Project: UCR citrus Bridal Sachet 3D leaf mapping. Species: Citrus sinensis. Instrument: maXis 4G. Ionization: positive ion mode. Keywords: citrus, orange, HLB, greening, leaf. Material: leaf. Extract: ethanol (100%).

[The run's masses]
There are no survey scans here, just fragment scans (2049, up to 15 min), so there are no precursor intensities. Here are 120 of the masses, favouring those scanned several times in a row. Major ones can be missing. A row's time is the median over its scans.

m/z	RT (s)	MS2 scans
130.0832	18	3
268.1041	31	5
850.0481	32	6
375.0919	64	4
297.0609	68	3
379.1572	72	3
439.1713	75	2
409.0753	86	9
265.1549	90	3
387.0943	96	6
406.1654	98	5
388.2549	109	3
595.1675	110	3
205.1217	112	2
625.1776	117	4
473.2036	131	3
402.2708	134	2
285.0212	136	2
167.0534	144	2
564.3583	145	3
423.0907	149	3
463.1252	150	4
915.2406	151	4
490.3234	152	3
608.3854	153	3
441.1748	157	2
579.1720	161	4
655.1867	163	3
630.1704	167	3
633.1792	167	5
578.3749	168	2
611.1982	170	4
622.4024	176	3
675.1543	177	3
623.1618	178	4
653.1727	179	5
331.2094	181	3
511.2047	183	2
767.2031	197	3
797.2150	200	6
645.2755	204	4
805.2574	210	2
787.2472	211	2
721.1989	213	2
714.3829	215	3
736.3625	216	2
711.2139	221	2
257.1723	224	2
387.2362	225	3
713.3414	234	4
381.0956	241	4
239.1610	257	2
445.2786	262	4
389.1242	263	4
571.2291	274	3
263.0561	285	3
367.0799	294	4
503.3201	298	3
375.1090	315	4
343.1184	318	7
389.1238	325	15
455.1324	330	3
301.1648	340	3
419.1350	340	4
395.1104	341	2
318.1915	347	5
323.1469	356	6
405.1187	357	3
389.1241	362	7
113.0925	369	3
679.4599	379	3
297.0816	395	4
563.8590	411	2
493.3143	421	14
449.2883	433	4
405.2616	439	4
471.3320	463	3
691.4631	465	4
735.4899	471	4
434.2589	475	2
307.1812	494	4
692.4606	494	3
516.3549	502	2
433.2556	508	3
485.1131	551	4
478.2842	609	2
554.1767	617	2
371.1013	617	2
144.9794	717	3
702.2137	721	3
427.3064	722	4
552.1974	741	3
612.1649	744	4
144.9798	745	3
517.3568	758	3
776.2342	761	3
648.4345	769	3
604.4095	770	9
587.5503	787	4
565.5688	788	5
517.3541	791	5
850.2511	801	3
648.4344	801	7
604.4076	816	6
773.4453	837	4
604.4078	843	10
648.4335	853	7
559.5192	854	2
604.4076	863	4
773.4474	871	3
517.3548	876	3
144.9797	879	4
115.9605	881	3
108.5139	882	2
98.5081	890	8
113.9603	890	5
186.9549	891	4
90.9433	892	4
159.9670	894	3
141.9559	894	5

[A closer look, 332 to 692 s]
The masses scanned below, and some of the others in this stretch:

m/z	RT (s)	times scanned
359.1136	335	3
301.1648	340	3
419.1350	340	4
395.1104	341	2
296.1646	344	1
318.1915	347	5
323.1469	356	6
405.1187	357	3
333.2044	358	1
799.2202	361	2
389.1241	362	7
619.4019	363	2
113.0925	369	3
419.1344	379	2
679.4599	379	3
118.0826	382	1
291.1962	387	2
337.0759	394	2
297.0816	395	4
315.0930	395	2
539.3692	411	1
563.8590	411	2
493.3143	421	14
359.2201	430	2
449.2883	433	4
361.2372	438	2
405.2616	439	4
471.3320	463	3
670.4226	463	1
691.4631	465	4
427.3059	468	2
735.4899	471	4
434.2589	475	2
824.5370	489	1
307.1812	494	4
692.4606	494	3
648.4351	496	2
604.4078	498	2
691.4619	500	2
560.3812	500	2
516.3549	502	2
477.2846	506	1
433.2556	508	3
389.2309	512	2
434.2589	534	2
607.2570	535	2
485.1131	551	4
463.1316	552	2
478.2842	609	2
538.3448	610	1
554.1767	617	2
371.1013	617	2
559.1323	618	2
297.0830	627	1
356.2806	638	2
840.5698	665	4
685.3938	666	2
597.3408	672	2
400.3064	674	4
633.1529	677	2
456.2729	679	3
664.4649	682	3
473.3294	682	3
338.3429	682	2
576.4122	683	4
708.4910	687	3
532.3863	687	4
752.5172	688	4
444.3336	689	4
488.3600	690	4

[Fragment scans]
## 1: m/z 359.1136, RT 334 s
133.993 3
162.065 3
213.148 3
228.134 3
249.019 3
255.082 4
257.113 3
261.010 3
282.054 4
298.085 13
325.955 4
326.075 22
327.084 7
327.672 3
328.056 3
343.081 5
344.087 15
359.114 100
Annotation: C19H19O7+; most likely C19H18O7 as [M+H]+. No structure assigned. Likely class: Flavonoids.
Annotated peaks:
- m/z 327.084 C18H15O6+ (loss of CH4O)
- m/z 343.081 C18H15O7+ (loss of CH4)
- m/z 359.114 C19H19O7+ (precursor)
Ranked candidates for C19H18O7 [M+H]+:
- COc1cc(OC)c2c(=O)c(O)c(-c3ccc(OC)c(OC)c3)oc2c1 0.10
- COc1ccc(-c2oc3cc(OC)c(OC)c(O)c3c(=O)c2C)cc1O 0.06
- something else 0.84

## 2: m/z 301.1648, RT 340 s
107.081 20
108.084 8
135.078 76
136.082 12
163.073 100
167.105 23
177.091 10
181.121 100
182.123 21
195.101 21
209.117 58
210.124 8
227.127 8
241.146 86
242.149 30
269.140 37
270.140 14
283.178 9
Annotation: The ion is C15H25O6+. This ion alone may not settle the call.
Annotated peaks:
- m/z 163.073 C10H11O2+
- m/z 167.105 C10H15O2+
- m/z 181.121 C11H17O2+
- m/z 195.101 C11H15O3+
- m/z 209.117 C12H17O3+ (loss of C3H8O3)
- m/z 227.127 C12H19O4+ (loss of C3H6O2)
- m/z 269.140 C14H21O5+ (loss of CH4O)

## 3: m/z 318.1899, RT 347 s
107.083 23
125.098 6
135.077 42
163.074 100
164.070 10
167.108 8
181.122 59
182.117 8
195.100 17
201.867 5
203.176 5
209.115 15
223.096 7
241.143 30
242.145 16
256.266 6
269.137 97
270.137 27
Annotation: C15H28NO6+; most likely C15H24O6 as [M+NH4]+. No structure assigned.
Annotated peaks:
- m/z 163.074 C10H11O2+
- m/z 164.070 C9H10NO2+
- m/z 167.108 C10H15O2+
- m/z 181.122 C11H17O2+
- m/z 182.117 C10H16NO2+
- m/z 209.115 C12H17O3+
- m/z 223.096 C12H15O4+
- m/z 241.143 C13H21O4+ (loss of C2H7NO2)
- m/z 269.137 C14H21O5+

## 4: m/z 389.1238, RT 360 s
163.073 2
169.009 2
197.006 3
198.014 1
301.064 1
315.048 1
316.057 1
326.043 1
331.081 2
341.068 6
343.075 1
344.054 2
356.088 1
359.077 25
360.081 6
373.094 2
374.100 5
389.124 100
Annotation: C20H20O8, [M+H]+: 5-Demethylnobiletin or an isomer (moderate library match). COc1ccc(-c2cc(=O)c3c(O)c(OC)c(OC)c(OC)c3o2)cc1OC.
Annotated peaks:
- m/z 163.073 C10H11O2+
- m/z 197.006 C8H5O6+
- m/z 331.081 C17H15O7+ (loss of C3H6O)
- m/z 359.077 C18H15O8+ (loss of C2H6)
- m/z 373.094 C19H17O8+ (loss of CH4)
- m/z 389.124 C20H21O8+ (precursor)

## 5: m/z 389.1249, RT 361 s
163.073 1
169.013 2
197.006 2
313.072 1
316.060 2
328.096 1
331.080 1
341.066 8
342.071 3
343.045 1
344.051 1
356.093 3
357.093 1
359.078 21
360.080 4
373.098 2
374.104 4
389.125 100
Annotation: C20H20O8, seen as [M+H]+. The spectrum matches 5-Demethylnobiletin, c1(OC)c(OC)c(OC)c2oc(-c3ccc(OC)c(OC)c3)cc(=O)c2c1O (MSI level 2). Class: Phenylpropanoids and polyketides / Flavonoids.
Annotated peaks:
- m/z 169.013 C7H5O5+
- m/z 197.006 C8H5O6+
- m/z 313.072 C17H13O6+ (loss of C3H8O2)
- m/z 331.080 C17H15O7+ (loss of C3H6O)
- m/z 341.066 C18H13O7+
- m/z 357.093 C19H17O7+ (loss of CH4O)
- m/z 359.078 C18H15O8+ (loss of C2H6)
- m/z 389.125 C20H21O8+ (precursor)

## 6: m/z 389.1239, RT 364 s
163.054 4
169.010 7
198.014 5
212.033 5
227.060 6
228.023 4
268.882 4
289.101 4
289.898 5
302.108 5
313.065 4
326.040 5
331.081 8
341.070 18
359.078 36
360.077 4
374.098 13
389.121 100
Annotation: C20H21O8+; most likely C20H20O8 as [M+H]+. No structure assigned.
Annotated peaks:
- m/z 163.054 C13H7+
- m/z 331.081 C17H15O7+ (loss of C3H6O)
- m/z 359.078 C18H15O8+ (loss of C2H6)
- m/z 389.121 C20H21O8+ (precursor)
Ranked candidates for C20H20O8 [M+H]+:
- 5-Demethylnobiletin, COc1ccc(-c2cc(=O)c3c(O)c(OC)c(OC)c(OC)c3o2)cc1OC 0.22
- UNII-8YB4C23QVN, COc1ccc(-c2cc(=O)c3c(OC)c(OC)c(O)c(OC)c3o2)cc1OC 0.05
- something else 0.73

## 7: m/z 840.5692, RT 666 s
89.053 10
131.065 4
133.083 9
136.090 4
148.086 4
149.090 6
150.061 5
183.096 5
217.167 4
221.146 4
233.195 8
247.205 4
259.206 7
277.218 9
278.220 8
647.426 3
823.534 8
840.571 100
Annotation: Best ion formula, uncertain: C42H82NO15+. This scan alone may not settle the call.

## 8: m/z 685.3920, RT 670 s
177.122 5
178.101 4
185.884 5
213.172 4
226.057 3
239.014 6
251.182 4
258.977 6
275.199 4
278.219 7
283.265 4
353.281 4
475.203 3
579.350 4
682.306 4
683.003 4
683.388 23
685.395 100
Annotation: Best ion formula, uncertain: C34H62KO11+. This ion alone may not settle the call.

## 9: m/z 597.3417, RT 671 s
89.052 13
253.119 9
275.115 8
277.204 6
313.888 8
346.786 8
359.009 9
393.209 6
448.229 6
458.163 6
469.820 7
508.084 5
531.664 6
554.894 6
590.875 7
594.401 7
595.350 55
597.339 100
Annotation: The ion is C30H54KO9+. This ion alone may not settle the call.

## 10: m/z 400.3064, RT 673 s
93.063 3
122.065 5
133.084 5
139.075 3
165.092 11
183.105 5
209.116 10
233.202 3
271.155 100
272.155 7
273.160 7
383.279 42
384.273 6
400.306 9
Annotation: [M+NH4]+ of C22H38O5; best candidate, uncertain: Triton X-45(n=4), CC(C)(C)CC(C)(C)c1ccc(OCCOCCOCCOCCO)cc1.
Annotated peaks:
- m/z 165.092 C10H13O2+
- m/z 209.116 C12H17O3+
- m/z 271.155 C14H23O5+
- m/z 383.279 C22H39O5+ (loss of NH3)
- m/z 384.273 C21H38NO5+ (loss of CH4)
- m/z 400.306 C22H42NO5+ (precursor)
Ranked candidates for C22H38O5 [M+NH4]+:
- Triton X-45(n=4), CC(C)(C)CC(C)(C)c1ccc(OCCOCCOCCOCCO)cc1 0.57
- CCCCCC(C)(C)c1ccc(OCCOCCOCCOCCO)cc1 0.03
- something else 0.40

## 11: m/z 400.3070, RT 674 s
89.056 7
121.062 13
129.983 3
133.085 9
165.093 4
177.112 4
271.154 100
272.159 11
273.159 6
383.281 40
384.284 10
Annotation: [M+NH4]+ of C22H38O5; best candidate, uncertain: Triton X-45(n=4), CC(C)(C)CC(C)(C)c1ccc(OCCOCCOCCOCCO)cc1. Likely class: Benzene and substituted derivatives.
Annotated peaks:
- m/z 271.154 C14H23O5+
- m/z 383.281 C22H39O5+ (loss of NH3)
Ranked candidates for C22H38O5 [M+NH4]+:
- Triton X-45(n=4), CC(C)(C)CC(C)(C)c1ccc(OCCOCCOCCOCCO)cc1 0.66
- CCCCCC(C)(C)c1ccc(OCCOCCOCCOCCO)cc1 0.03
- something else 0.31

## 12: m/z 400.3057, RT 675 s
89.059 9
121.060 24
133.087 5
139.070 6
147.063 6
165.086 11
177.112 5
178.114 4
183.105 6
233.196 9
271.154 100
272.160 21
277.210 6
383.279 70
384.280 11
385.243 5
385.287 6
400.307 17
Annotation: [M+NH4]+ of C22H38O5; best candidate, uncertain: Triton X-45(n=4), CC(C)(C)CC(C)(C)c1ccc(OCCOCCOCCOCCO)cc1. Likely class: Benzene and substituted derivatives.
Annotated peaks:
- m/z 271.154 C14H23O5+
- m/z 383.279 C22H39O5+ (loss of NH3)
- m/z 400.307 C22H42NO5+ (precursor)
Ranked candidates for C22H38O5 [M+NH4]+:
- Triton X-45(n=4), CC(C)(C)CC(C)(C)c1ccc(OCCOCCOCCOCCO)cc1 0.66
- CCCCCC(C)(C)c1ccc(OCCOCCOCCOCCO)cc1 0.03
- something else 0.31

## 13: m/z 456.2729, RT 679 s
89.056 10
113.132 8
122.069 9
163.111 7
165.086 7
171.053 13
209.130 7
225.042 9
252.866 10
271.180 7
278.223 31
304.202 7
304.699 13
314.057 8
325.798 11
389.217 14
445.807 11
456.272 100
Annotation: By mass alone: 113.132 C8H17+.

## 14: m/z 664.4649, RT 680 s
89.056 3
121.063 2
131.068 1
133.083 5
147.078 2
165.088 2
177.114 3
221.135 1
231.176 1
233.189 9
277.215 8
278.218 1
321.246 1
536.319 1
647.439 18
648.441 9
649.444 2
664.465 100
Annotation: [M+NH4]+ of C34H62O11; best candidate, uncertain: Oxtoxynol-10, CC(C)(C)CC(C)(C)c1ccc(OCCOCCOCCOCCOCCOCCOCCOCCOCCOCCO)cc1. Likely class: Benzene and substituted derivatives.
Annotated peaks:
- m/z 121.063 C8H9O+
- m/z 131.068 C6H11O3+
- m/z 233.189 C16H25O+
- m/z 277.215 C18H29O2+
- m/z 647.439 C34H63O11+ (loss of NH3)
- m/z 664.465 C34H66NO11+ (precursor)
Ranked candidates for C34H62O11 [M+NH4]+:
- Oxtoxynol-10, CC(C)(C)CC(C)(C)c1ccc(OCCOCCOCCOCCOCCOCCOCCOCCOCCOCCO)cc1 0.59
- CCCCCCCCc1ccc(OCCOCCOCCOCCOCCOCCOCCOCCOCCOCCO)cc1 0.10
- CCCCCC(C)(C)c1ccc(OCCOCCOCCOCCOCCOCCOCCOCCOCCOCCO)cc1 0.04
- something else 0.27

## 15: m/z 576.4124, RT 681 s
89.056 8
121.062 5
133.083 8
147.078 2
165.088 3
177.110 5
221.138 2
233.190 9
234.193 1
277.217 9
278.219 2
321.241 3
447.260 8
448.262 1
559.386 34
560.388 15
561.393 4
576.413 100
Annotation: [M+NH4]+ of C30H54O9, probably Anapoe-X-114, CC(C)(C)CC(C)(C)c1ccc(OCCOCCOCCOCCOCCOCCOCCOCCO)cc1. Likely class: Benzene and substituted derivatives.
Annotated peaks:
- m/z 177.110 C8H17O4+ (*CCOCCOCCOCCO)
- m/z 221.138 C10H21O5+ (*CCOCCOCCOCCOCCO)
- m/z 233.190 C16H25O+ (*CCOc1ccc(C(C)(C)CC(C)(C)C)cc1)
- m/z 277.217 C18H29O2+ (*CCOCCOc1ccc(C(C)(C)CC(C)(C)C)cc1)
- m/z 447.260 C22H39O9+ (*c1ccc(OCCOCCOCCOCCOCCOCCOCCOCCO)cc1)
- m/z 559.386 C30H55O9+ (loss of NH3)
- m/z 576.413 C30H58NO9+ (precursor)
Ranked candidates for C30H54O9 [M+NH4]+:
- Anapoe-X-114, CC(C)(C)CC(C)(C)c1ccc(OCCOCCOCCOCCOCCOCCOCCOCCO)cc1 0.75
- CCCCCCCCc1ccc(OCCOCCOCCOCCOCCOCCOCCOCCO)cc1 0.04
- something else 0.21

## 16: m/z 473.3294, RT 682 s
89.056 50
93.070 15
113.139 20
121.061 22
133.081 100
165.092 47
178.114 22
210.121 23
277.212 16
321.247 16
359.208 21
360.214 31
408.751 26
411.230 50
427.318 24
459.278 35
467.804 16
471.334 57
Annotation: Best ion formula, uncertain: C26H47O7+. The selected precursor is its M+2 isotope peak.

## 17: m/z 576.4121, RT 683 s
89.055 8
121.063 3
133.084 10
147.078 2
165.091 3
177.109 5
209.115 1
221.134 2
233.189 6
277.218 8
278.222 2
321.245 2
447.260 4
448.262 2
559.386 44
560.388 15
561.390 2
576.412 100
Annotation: [M+NH4]+ of C30H54O9, probably Anapoe-X-114, CC(C)(C)CC(C)(C)c1ccc(OCCOCCOCCOCCOCCOCCOCCOCCO)cc1. Likely class: Benzene and substituted derivatives.
Annotated peaks:
- m/z 121.063 C8H9O+
- m/z 165.091 C10H13O2+
- m/z 233.189 C16H25O+ (*CCOc1ccc(C(C)(C)CC(C)(C)C)cc1)
- m/z 277.218 C18H29O2+ (*CCOCCOc1ccc(C(C)(C)CC(C)(C)C)cc1)
- m/z 447.260 C22H39O9+ (*c1ccc(OCCOCCOCCOCCOCCOCCOCCOCCO)cc1)
- m/z 559.386 C30H55O9+ (loss of NH3)
- m/z 576.412 C30H58NO9+ (precursor)
Ranked candidates for C30H54O9 [M+NH4]+:
- Anapoe-X-114, CC(C)(C)CC(C)(C)c1ccc(OCCOCCOCCOCCOCCOCCOCCOCCO)cc1 0.75
- CCCCCCCCc1ccc(OCCOCCOCCOCCOCCOCCOCCOCCO)cc1 0.04
- something else 0.21

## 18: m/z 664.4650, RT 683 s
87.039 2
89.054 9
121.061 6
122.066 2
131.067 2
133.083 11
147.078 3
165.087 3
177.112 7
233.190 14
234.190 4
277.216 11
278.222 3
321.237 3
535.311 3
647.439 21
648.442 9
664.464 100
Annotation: [M+NH4]+ of C34H62O11; best candidate, uncertain: Oxtoxynol-10, CC(C)(C)CC(C)(C)c1ccc(OCCOCCOCCOCCOCCOCCOCCOCCOCCOCCO)cc1. Likely class: Benzene and substituted derivatives.
Annotated peaks:
- m/z 177.112 C8H17O4+
- m/z 233.190 C16H25O+
- m/z 277.216 C18H29O2+
- m/z 535.311 C26H47O11+
- m/z 647.439 C34H63O11+ (loss of NH3)
- m/z 664.464 C34H66NO11+ (precursor)
Ranked candidates for C34H62O11 [M+NH4]+:
- Oxtoxynol-10, CC(C)(C)CC(C)(C)c1ccc(OCCOCCOCCOCCOCCOCCOCCOCCOCCOCCO)cc1 0.59
- CCCCCCCCc1ccc(OCCOCCOCCOCCOCCOCCOCCOCCOCCOCCO)cc1 0.10
- CCCCCC(C)(C)c1ccc(OCCOCCOCCOCCOCCOCCOCCOCCOCCOCCO)cc1 0.04
- something else 0.27

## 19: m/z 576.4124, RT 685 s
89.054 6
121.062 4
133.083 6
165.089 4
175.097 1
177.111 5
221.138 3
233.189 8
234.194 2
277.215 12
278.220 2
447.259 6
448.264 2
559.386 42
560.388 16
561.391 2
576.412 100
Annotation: [M+NH4]+ of C30H54O9, probably Anapoe-X-114, CC(C)(C)CC(C)(C)c1ccc(OCCOCCOCCOCCOCCOCCOCCOCCO)cc1. Likely class: Benzene and substituted derivatives.
Annotated peaks:
- m/z 165.089 C10H13O2+
- m/z 177.111 C8H17O4+ (*CCOCCOCCOCCO)
- m/z 221.138 C10H21O5+ (*CCOCCOCCOCCOCCO)
- m/z 233.189 C16H25O+ (*CCOc1ccc(C(C)(C)CC(C)(C)C)cc1)
- m/z 277.215 C18H29O2+ (*CCOCCOc1ccc(C(C)(C)CC(C)(C)C)cc1)
- m/z 447.259 C22H39O9+ (*c1ccc(OCCOCCOCCOCCOCCOCCOCCOCCO)cc1)
- m/z 559.386 C30H55O9+ (loss of NH3)
- m/z 576.412 C30H58NO9+ (precursor)
Ranked candidates for C30H54O9 [M+NH4]+:
- Anapoe-X-114, CC(C)(C)CC(C)(C)c1ccc(OCCOCCOCCOCCOCCOCCOCCOCCO)cc1 0.75
- CCCCCCCCc1ccc(OCCOCCOCCOCCOCCOCCOCCOCCO)cc1 0.04
- something else 0.21

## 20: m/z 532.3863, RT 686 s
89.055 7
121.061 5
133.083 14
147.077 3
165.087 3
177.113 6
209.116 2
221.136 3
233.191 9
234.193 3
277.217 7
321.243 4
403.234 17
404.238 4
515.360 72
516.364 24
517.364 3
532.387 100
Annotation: [M+NH4]+ of C28H50O8, probably CC(C)(C)CC(C)(C)c1ccc(OCCOCCOCCOCCOCCOCCOCCO)cc1.
Annotated peaks:
- m/z 233.191 C16H25O+ (*CCOc1ccc(C(C)(C)CC(C)(C)C)cc1)
- m/z 277.217 C18H29O2+ (*CCOCCOc1ccc(C(C)(C)CC(C)(C)C)cc1)
- m/z 403.234 C20H35O8+ (*c1ccc(OCCOCCOCCOCCOCCOCCOCCO)cc1)
- m/z 515.360 C28H51O8+ (loss of NH3)
- m/z 532.387 C28H54NO8+ (precursor)
Ranked candidates for C28H50O8 [M+NH4]+:
- CC(C)(C)CC(C)(C)c1ccc(OCCOCCOCCOCCOCCOCCOCCO)cc1 0.76
- CCCCCC(C)(C)c1ccc(OCCOCCOCCOCCOCCOCCOCCO)cc1 0.04
- something else 0.20

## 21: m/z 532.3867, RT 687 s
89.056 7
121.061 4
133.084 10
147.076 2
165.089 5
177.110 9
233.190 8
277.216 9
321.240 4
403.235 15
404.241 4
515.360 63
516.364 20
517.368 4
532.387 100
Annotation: [M+NH4]+ of C28H50O8, probably CC(C)(C)CC(C)(C)c1ccc(OCCOCCOCCOCCOCCOCCOCCO)cc1. Likely class: Benzene and substituted derivatives.
Annotated peaks:
- m/z 233.190 C16H25O+ (*CCOc1ccc(C(C)(C)CC(C)(C)C)cc1)
- m/z 277.216 C18H29O2+ (*CCOCCOc1ccc(C(C)(C)CC(C)(C)C)cc1)
- m/z 515.360 C28H51O8+ (loss of NH3)
- m/z 532.387 C28H54NO8+ (precursor)
Ranked candidates for C28H50O8 [M+NH4]+:
- CC(C)(C)CC(C)(C)c1ccc(OCCOCCOCCOCCOCCOCCOCCO)cc1 0.76
- CCCCCC(C)(C)c1ccc(OCCOCCOCCOCCOCCOCCOCCO)cc1 0.04
- something else 0.20

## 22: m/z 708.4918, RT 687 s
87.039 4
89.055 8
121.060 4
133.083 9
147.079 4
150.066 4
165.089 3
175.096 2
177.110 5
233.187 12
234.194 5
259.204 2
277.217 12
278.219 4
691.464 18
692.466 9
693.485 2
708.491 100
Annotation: [M+NH4]+ of C36H66O12; best candidate, uncertain: Octoxynol-11, CC(C)(C)CC(C)(C)c1ccc(OCCOCCOCCOCCOCCOCCOCCOCCOCCOCCOCCO)cc1.
Annotated peaks:
- m/z 147.079 C10H11O+
- m/z 165.089 C10H13O2+
- m/z 175.096 C8H15O4+
- m/z 177.110 C8H17O4+
- m/z 233.187 C16H25O+
- m/z 259.204 C18H27O+
- m/z 277.217 C18H29O2+
- m/z 691.464 C36H67O12+ (loss of NH3)
- m/z 708.491 C36H70NO12+ (precursor)
Ranked candidates for C36H66O12 [M+NH4]+:
- Octoxynol-11, CC(C)(C)CC(C)(C)c1ccc(OCCOCCOCCOCCOCCOCCOCCOCCOCCOCCOCCO)cc1 0.50
- CCCCCCCCc1ccc(OCCOCCOCCOCCOCCOCCOCCOCCOCCOCCOCCO)cc1 0.11
- something else 0.39

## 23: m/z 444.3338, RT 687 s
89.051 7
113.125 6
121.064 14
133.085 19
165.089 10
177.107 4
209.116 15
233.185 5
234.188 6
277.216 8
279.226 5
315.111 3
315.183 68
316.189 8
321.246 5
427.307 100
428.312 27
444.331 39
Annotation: [M+NH4]+ of C24H42O6, probably CC(C)(C)CC(C)(C)c1ccc(OCCOCCOCCOCCOCCO)cc1.
Annotated peaks:
- m/z 121.064 C8H9O+
- m/z 165.089 C10H13O2+
- m/z 209.116 C12H17O3+
- m/z 427.307 C24H43O6+ (loss of NH3)
- m/z 444.331 C24H46NO6+ (precursor)
Ranked candidates for C24H42O6 [M+NH4]+:
- CC(C)(C)CC(C)(C)c1ccc(OCCOCCOCCOCCOCCO)cc1 0.73
- CCCCCC(C)(C)c1ccc(OCCOCCOCCOCCOCCO)cc1 0.05
- something else 0.22

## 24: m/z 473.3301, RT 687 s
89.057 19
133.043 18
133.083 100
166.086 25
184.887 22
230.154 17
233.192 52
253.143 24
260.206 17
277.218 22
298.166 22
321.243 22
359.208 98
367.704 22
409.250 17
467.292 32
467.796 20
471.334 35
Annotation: Best ion formula, uncertain: C26H47O7+. The selected precursor is its M+2 isotope peak.

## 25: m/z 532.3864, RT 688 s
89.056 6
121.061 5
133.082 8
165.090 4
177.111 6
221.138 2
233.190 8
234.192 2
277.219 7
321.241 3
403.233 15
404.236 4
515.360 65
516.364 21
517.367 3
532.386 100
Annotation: [M+NH4]+ of C28H50O8, probably CC(C)(C)CC(C)(C)c1ccc(OCCOCCOCCOCCOCCOCCOCCO)cc1. Likely class: Benzene and substituted derivatives.
Annotated peaks:
- m/z 165.090 C10H13O2+
- m/z 233.190 C16H25O+ (*CCOc1ccc(C(C)(C)CC(C)(C)C)cc1)
- m/z 403.233 C20H35O8+ (*c1ccc(OCCOCCOCCOCCOCCOCCOCCO)cc1)
- m/z 515.360 C28H51O8+ (loss of NH3)
- m/z 532.386 C28H54NO8+ (precursor)
Ranked candidates for C28H50O8 [M+NH4]+:
- CC(C)(C)CC(C)(C)c1ccc(OCCOCCOCCOCCOCCOCCOCCO)cc1 0.76
- CCCCCC(C)(C)c1ccc(OCCOCCOCCOCCOCCOCCOCCO)cc1 0.04
- something else 0.20

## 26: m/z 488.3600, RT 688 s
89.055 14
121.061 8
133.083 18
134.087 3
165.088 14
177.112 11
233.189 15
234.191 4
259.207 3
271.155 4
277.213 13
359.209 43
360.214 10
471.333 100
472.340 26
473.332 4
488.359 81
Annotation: [M+NH4]+ of C26H46O7, probably CC(C)(C)CC(C)(C)c1ccc(OCCOCCOCCOCCOCCOCCO)cc1. Likely class: Benzene and substituted derivatives. This scan alone may not settle the call.
Annotated peaks:
- m/z 233.189 C16H25O+ (*CCOc1ccc(C(C)(C)CC(C)(C)C)cc1)
- m/z 471.333 C26H47O7+ (loss of NH3)
- m/z 488.359 C26H50NO7+ (precursor)
Ranked candidates for C26H46O7 [M+NH4]+:
- CC(C)(C)CC(C)(C)c1ccc(OCCOCCOCCOCCOCCOCCO)cc1 0.73
- something else 0.27

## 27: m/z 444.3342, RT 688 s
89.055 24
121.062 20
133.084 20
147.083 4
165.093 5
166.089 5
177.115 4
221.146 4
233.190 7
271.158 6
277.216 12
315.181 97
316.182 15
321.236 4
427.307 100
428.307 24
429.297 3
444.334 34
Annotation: [M+NH4]+ of C24H42O6, probably CC(C)(C)CC(C)(C)c1ccc(OCCOCCOCCOCCOCCO)cc1. Likely class: Benzene and substituted derivatives. This scan alone may not settle the call.
Annotated peaks:
- m/z 233.190 C16H25O+ (*CCOc1ccc(C(C)(C)CC(C)(C)C)cc1)
- m/z 315.181 C16H27O6+ (*c1ccc(OCCOCCOCCOCCOCCO)cc1)
- m/z 427.307 C24H43O6+ (loss of NH3)
- m/z 444.334 C24H46NO6+ (precursor)
Ranked candidates for C24H42O6 [M+NH4]+:
- CC(C)(C)CC(C)(C)c1ccc(OCCOCCOCCOCCOCCO)cc1 0.72
- something else 0.28

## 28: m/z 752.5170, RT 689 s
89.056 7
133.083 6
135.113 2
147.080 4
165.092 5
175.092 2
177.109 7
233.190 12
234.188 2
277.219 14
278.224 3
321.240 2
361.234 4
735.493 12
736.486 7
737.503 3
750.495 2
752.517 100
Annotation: The ion is C38H74NO13+. This scan alone may not settle the call.

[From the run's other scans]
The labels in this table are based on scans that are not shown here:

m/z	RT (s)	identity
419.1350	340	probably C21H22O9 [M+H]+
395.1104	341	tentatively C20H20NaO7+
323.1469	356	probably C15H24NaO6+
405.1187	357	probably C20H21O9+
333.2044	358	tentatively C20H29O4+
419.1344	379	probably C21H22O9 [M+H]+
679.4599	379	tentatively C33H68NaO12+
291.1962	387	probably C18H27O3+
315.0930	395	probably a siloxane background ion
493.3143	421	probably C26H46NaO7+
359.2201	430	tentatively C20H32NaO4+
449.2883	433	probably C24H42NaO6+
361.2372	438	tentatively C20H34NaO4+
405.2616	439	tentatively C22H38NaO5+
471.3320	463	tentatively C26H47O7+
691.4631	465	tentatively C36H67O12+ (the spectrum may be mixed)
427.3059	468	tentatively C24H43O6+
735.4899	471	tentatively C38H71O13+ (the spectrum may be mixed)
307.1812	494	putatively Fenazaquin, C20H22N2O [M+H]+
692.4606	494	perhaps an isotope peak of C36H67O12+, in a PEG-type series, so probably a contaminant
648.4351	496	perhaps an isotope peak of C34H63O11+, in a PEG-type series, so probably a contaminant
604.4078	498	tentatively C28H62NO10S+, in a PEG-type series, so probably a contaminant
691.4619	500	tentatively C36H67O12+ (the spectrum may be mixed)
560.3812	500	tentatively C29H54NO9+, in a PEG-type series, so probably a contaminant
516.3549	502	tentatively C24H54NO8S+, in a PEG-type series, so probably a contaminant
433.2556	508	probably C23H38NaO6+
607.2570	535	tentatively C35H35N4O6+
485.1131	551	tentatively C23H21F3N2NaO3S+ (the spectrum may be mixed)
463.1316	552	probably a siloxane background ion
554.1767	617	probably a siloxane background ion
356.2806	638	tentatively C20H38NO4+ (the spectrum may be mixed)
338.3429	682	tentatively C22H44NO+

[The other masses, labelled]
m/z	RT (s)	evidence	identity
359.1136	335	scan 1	probably C19H18O7 [M+H]+
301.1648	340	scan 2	probably C15H25O6+
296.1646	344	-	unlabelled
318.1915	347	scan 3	probably C15H24O6 [M+NH4]+
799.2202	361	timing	probably [2M+Na]+ of the molecule that gives 389.1241 (putatively 5-Demethylnobiletin)
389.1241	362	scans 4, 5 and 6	putatively 5-Demethylnobiletin, C20H20O8 [M+H]+
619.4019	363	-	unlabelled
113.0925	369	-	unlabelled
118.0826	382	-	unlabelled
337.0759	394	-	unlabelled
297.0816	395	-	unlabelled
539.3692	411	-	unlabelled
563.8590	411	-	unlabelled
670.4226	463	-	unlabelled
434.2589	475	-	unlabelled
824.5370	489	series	likely a PEG-type polymer or detergent, in a series with steps of C2H4O
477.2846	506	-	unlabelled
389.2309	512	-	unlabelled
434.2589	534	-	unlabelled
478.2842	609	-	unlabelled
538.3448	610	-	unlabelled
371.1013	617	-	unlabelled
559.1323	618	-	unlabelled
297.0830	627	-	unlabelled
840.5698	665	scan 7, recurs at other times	tentatively C42H82NO15+ (perhaps background, or a peak's tail)
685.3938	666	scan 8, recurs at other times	tentatively C34H62KO11+ (perhaps background, or a peak's tail)
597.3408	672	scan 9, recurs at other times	probably C30H54KO9+ (perhaps background, or a peak's tail)
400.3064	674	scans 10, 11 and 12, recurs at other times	tentatively Triton X-45(n=4), C22H38O5 [M+NH4]+, usually a lab contaminant (perhaps background, or a peak's tail)
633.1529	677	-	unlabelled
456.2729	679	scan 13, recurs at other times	unlabelled (perhaps background, or a peak's tail)
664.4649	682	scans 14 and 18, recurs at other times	tentatively Oxtoxynol-10, C34H62O11 [M+NH4]+, usually a lab contaminant (perhaps background, or a peak's tail)
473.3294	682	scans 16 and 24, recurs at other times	perhaps an isotope peak of C26H47O7+ (perhaps background, or a peak's tail)
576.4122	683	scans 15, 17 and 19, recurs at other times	likely Anapoe-X-114, C30H54O9 [M+NH4]+, usually a lab contaminant (perhaps background, or a peak's tail)
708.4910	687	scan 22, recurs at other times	tentatively Octoxynol-11, C36H66O12 [M+NH4]+, usually a lab contaminant (perhaps background, or a peak's tail)
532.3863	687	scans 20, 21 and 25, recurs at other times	likely CC(C)(C)CC(C)(C)c1ccc(OCCOCCOCCOCCOCCOCCOCCO)cc1, C28H50O8 [M+NH4]+, usually a lab contaminant (perhaps background, or a peak's tail)
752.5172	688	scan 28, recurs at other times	probably C38H74NO13+ (perhaps background, or a peak's tail)
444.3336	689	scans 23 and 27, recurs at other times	likely CC(C)(C)CC(C)(C)c1ccc(OCCOCCOCCOCCOCCO)cc1, C24H42O6 [M+NH4]+, usually a lab contaminant (perhaps background, or a peak's tail)
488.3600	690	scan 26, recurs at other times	likely CC(C)(C)CC(C)(C)c1ccc(OCCOCCOCCOCCOCCOCCO)cc1, C26H46O7 [M+NH4]+, usually a lab contaminant (perhaps background, or a peak's tail)

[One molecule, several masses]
- At 362 s, 2 masses probably come from one molecule, putatively 5-Demethylnobiletin (C20H20O8): 389.1241 [M+H]+ and 799.2202 [2M+Na]+.